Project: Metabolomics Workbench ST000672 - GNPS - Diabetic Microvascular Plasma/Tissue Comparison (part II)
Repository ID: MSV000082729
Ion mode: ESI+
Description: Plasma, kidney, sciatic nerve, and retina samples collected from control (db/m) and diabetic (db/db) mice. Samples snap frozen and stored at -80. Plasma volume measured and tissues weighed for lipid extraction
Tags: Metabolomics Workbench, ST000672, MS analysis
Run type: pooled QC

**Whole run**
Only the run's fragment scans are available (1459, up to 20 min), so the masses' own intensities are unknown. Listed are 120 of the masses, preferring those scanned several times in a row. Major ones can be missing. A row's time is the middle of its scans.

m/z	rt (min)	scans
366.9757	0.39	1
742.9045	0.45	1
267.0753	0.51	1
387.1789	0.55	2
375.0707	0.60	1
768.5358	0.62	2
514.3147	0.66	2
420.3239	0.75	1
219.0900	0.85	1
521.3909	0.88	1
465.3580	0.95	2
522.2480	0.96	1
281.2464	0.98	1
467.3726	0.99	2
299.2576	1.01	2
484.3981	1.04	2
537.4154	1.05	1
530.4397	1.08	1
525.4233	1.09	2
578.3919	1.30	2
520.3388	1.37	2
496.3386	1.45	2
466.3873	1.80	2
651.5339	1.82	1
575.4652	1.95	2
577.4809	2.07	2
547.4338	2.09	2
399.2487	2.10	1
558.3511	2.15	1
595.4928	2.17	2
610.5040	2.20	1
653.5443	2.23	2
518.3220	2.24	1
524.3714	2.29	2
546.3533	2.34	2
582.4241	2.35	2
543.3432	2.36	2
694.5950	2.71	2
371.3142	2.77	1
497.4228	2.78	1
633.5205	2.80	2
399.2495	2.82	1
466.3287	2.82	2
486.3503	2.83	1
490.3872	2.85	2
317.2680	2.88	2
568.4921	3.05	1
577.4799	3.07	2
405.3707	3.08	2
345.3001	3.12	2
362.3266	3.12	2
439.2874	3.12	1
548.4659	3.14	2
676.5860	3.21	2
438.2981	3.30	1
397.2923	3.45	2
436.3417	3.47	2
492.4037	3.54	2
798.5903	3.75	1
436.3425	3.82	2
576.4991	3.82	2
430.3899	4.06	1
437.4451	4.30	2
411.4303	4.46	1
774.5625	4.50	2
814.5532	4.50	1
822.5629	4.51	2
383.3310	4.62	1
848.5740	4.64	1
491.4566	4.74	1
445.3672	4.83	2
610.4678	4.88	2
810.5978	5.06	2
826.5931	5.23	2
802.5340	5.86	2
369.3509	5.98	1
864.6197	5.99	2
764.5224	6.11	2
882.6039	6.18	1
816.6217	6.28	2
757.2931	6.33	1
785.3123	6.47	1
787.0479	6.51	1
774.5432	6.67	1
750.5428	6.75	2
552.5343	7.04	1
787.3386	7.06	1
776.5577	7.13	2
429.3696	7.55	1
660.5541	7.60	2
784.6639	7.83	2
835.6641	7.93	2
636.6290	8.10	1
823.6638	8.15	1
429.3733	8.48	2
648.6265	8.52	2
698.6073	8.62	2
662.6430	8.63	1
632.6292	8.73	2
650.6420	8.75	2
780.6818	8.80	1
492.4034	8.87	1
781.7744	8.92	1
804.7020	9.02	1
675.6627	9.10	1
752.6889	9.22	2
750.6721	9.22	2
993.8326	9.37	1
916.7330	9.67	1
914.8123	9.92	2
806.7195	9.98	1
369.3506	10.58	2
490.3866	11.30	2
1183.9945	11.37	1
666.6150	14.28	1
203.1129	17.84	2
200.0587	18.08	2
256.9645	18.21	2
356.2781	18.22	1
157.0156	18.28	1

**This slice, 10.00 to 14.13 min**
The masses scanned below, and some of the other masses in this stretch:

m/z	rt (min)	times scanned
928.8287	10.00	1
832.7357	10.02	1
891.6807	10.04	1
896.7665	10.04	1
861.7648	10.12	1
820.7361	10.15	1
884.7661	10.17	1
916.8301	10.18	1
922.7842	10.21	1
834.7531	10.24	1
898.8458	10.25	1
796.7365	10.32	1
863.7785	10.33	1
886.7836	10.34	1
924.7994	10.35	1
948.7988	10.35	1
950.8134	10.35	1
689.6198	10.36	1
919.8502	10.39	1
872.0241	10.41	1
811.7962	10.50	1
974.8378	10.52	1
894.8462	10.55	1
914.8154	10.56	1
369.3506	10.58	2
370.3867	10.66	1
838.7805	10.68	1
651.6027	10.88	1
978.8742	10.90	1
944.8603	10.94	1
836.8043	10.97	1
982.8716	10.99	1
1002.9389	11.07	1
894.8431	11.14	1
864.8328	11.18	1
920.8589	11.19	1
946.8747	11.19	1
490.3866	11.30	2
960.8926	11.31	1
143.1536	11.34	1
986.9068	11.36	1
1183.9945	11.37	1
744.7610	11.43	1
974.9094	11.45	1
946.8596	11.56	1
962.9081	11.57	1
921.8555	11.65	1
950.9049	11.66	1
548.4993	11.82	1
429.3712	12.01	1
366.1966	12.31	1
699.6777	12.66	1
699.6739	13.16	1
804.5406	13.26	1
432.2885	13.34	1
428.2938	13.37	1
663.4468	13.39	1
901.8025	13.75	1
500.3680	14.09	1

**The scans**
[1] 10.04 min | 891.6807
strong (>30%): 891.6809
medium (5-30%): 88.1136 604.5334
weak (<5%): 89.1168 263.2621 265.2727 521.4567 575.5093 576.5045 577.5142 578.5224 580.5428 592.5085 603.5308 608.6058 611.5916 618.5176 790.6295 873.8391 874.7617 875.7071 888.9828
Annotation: The ion is C55H96KO6+. Another ion of the same compound would help confirm this. (p = 0.92)

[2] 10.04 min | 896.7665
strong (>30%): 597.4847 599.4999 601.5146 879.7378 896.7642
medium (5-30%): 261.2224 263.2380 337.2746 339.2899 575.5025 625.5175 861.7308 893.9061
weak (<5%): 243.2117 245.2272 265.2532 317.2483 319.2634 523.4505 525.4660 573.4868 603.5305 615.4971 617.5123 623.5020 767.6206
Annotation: Precursor ion composition C57H102NO6+; no structure assigned.

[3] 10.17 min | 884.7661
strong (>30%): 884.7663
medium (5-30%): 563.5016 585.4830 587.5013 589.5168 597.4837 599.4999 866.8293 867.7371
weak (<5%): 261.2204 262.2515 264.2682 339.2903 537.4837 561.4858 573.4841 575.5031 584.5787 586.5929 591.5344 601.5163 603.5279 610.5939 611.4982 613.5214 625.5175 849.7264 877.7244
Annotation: The ion is C56H102NO6+.

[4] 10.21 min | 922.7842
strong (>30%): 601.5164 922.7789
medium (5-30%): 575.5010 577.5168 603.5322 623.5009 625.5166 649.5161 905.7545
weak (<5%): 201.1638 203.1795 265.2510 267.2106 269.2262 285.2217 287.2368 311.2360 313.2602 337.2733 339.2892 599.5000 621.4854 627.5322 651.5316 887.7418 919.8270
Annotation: Peaks explained: 601.5164 C39H69O4+, 575.5010 C37H67O4+. Level 3: TG 56:7 | C59H100O6 | [M+NH4]+.

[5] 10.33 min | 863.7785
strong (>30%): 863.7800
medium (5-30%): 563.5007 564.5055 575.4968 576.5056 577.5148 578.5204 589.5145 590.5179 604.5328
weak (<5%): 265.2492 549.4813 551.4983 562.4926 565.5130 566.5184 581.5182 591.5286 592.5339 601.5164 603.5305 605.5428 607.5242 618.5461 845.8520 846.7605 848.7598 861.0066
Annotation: Assigned ions: 590.5179 C37H68NO4+, 563.5007 C31H67N2O6+. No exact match. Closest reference: TG 49:2 ([M+NH4]+ 834.7545), shifted by +29.0265 (+CH3N). (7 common, 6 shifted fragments) Ion C53H103N2O6+, neutral C53H99NO6. The scaffold is a hypothesis.

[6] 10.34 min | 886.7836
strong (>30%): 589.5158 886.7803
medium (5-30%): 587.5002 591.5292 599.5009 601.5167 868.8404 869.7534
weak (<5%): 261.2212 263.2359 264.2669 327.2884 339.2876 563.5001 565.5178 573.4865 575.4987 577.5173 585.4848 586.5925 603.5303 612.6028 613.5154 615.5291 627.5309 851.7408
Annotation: Level 4: C56H104NO6+.

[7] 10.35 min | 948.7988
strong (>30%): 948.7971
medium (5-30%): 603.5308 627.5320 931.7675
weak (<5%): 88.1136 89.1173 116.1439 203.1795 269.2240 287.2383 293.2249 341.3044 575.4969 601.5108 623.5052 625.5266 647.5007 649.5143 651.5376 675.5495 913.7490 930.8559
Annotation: The ion is C61H106NO6+. (p = 1.00) Class: Glycerolipids.

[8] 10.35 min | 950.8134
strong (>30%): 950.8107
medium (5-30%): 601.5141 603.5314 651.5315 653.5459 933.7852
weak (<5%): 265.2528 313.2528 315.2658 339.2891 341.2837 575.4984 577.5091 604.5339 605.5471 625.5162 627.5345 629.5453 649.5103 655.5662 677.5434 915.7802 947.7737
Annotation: Assigned ions: 915.7802 C61H103O5+, 627.5345 C41H71O4+, 339.2891 C21H39O3+, 313.2528 C22H33O+. Precursor ion composition C61H108NO6+; no structure assigned.

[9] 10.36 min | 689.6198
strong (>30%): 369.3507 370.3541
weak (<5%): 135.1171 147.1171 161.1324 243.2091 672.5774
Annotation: Best ion formula, uncertain: C48H81O2+.

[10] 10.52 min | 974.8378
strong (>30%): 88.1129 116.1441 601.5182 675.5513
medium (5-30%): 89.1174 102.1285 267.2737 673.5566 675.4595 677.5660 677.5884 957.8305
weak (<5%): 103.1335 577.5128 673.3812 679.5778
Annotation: Low-mass fragments fit 116.1441 C7H18N+, 102.1285 C6H16N+, 88.1129 C5H14N+. No confident formula. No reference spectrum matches.

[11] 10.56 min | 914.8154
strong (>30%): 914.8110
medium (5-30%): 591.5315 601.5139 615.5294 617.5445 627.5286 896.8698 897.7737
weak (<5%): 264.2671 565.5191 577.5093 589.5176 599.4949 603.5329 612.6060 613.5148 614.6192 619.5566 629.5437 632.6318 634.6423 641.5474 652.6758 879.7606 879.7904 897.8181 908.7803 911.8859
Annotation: No confident formula. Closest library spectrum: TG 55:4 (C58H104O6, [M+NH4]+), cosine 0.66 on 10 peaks; too weak to name it.

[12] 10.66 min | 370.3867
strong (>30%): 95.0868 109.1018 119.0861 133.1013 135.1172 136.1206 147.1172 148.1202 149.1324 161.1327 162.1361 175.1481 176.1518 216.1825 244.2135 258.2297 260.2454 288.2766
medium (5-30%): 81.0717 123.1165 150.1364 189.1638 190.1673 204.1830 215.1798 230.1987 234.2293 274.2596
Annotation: Low-mass fragments fit 161.1327 C12H17+, 149.1324 C11H17+, 147.1172 C11H15+, 135.1172 C10H15+, 133.1013 C10H13+. No confident formula. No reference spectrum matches.

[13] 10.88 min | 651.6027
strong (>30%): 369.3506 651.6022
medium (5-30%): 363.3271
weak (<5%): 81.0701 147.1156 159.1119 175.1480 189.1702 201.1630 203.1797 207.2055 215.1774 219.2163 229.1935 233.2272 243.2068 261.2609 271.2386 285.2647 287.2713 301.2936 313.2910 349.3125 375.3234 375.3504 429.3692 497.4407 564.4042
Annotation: Low-mass fragments fit 81.0701 C6H9+. Candidate ion formulas, none certain: C45H79O2+, score 0.38. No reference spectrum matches.

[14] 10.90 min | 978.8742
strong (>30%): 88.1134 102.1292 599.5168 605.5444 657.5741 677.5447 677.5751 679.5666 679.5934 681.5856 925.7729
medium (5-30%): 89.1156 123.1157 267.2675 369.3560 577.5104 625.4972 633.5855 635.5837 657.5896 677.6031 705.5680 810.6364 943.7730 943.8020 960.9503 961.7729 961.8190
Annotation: Best ion formula, uncertain: C62H117NNaO5+. Another ion of the same compound would help confirm this.

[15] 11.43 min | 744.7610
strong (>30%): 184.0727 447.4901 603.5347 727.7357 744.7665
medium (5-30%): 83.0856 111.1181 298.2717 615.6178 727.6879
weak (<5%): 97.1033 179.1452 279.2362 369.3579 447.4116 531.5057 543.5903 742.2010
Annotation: Precursor loses NH3 to 727.7357. Low-mass fragments fit 83.0856 C6H11+. No confident formula. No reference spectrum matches.

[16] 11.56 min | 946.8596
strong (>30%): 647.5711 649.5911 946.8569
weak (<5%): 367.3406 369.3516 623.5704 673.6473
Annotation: Peaks explained: 673.6473 C45H85O3+, 649.5911 C45H77O2+, 369.3516 C27H45+. Best ion formula, uncertain: C63H112NO4+. (p = 0.64).
Candidates for C63H108O4 [M+NH4]+, with the chance of each: CCCCCC=CCC=CCCCCCCCC(=O)OC(CC=CCCCCCCCC(=O)OC1CCC2(C)C(=CCC3C2CCC2(C)C(C(C)CCCC(C)C)CCC32)C1)CCCCCC (in silico) 0.20; not listed 0.80

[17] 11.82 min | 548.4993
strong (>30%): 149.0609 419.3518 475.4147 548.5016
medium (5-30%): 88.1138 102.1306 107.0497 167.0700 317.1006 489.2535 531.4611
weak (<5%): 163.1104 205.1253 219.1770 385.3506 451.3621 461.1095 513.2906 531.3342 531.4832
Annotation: [M+NH4]+ of C35H62O3; probably Irganox 1076, CCCCCCCCCCCCCCCCCCOC(=O)CCc1cc(C(C)(C)C)c(O)c(C(C)(C)C)c1 or a near isomer. (p = 0.86).
Candidates for C35H62O3 [M+NH4]+, with the chance of each: Irganox 1076, CCCCCCCCCCCCCCCCCCOC(=O)CCc1cc(C(C)(C)C)c(O)c(C(C)(C)C)c1 0.38; octadecyl 3-(2,3-ditert-butyl-4-hydroxyphenyl)propanoate, CCCCCCCCCCCCCCCCCCOC(=O)CCc1ccc(O)c(C(C)(C)C)c1C(C)(C)C 0.03; not listed 0.59

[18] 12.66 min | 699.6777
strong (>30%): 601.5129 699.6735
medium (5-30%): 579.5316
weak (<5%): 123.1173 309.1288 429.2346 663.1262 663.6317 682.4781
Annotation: Likely inorganic or metal-containing ion. (p = 0.80)

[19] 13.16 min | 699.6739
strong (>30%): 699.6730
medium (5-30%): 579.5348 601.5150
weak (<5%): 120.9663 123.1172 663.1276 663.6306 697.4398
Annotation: Likely inorganic or metal-containing ion. (p = 0.80)

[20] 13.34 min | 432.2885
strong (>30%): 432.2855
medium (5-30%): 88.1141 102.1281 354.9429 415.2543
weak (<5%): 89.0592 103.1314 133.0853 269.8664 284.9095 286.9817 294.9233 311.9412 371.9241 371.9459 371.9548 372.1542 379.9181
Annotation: Low-mass fragments fit 102.1281 C6H16N+, 89.0592 C4H9O2+. No confident formula. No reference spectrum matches.

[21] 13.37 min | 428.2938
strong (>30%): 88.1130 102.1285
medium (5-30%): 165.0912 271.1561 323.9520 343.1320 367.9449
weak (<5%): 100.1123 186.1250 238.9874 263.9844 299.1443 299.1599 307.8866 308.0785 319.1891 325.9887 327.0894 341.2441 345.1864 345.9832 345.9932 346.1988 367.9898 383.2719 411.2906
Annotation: Low-mass fragments fit 102.1285 C6H16N+, 88.1130 C5H14N+. Candidate ion formulas, none certain: C30H38NO+, score 0.35. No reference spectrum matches.

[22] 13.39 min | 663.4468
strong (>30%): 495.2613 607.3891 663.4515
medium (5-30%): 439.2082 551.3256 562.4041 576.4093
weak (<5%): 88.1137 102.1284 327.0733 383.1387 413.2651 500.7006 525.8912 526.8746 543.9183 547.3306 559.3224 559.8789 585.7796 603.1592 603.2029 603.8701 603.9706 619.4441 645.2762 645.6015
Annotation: Precursor loses C4H8 to 607.3891. Low-mass fragments fit 102.1284 C6H16N+. No confident formula. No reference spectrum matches.

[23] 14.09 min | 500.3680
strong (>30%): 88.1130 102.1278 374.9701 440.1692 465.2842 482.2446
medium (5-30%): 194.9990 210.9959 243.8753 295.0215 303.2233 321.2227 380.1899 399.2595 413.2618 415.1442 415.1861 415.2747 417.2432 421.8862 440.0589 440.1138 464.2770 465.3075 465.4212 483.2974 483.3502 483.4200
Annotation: Low-mass fragments fit 102.1278 C6H16N+, 88.1130 C5H14N+. No confident formula. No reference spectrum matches.

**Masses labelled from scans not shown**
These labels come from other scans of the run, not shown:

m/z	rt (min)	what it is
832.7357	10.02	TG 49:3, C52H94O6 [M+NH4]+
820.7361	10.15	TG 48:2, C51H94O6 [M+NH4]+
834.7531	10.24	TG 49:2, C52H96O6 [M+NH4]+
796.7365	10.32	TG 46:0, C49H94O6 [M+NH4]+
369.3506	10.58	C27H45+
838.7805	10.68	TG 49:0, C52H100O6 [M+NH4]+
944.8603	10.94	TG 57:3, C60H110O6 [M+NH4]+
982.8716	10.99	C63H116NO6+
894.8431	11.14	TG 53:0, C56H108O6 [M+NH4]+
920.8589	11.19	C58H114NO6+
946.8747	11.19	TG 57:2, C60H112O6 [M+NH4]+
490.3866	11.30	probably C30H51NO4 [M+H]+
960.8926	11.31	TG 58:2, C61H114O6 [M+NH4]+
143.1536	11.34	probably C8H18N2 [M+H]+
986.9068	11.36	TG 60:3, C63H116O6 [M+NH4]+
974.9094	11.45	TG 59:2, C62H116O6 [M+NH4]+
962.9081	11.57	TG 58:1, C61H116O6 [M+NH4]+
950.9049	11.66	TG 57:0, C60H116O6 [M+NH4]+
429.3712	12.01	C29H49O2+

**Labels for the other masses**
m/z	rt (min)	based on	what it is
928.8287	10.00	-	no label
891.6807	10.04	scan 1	probably C55H96KO6+
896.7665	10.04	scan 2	C57H102NO6+
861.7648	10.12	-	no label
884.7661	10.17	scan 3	probably C56H102NO6+
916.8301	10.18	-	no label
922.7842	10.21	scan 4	TG 56:7, C59H100O6 [M+NH4]+
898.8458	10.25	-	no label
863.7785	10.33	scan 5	probably C53H99NO6 [M+NH4]+
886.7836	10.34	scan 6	C56H104NO6+
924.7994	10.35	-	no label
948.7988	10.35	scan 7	C61H106NO6+
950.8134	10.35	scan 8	C61H108NO6+
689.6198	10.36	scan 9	tentatively C48H81O2+
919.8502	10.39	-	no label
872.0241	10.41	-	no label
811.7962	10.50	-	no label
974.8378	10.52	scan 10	no label
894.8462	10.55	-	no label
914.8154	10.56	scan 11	no label
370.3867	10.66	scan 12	no label
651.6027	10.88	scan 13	no label
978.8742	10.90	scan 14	tentatively C62H117NNaO5+
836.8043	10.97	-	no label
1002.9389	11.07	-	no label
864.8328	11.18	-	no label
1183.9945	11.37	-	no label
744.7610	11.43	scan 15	no label
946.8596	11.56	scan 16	tentatively C63H112NO4+
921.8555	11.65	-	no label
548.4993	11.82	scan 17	likely Irganox 1076 or an isomer, C35H62O3 [M+NH4]+, usually a lab contaminant
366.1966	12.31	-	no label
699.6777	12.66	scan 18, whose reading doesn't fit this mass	no label
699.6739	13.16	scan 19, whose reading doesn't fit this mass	no label
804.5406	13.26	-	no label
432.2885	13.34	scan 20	no label
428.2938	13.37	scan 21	no label
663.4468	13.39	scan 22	no label
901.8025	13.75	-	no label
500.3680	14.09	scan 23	no label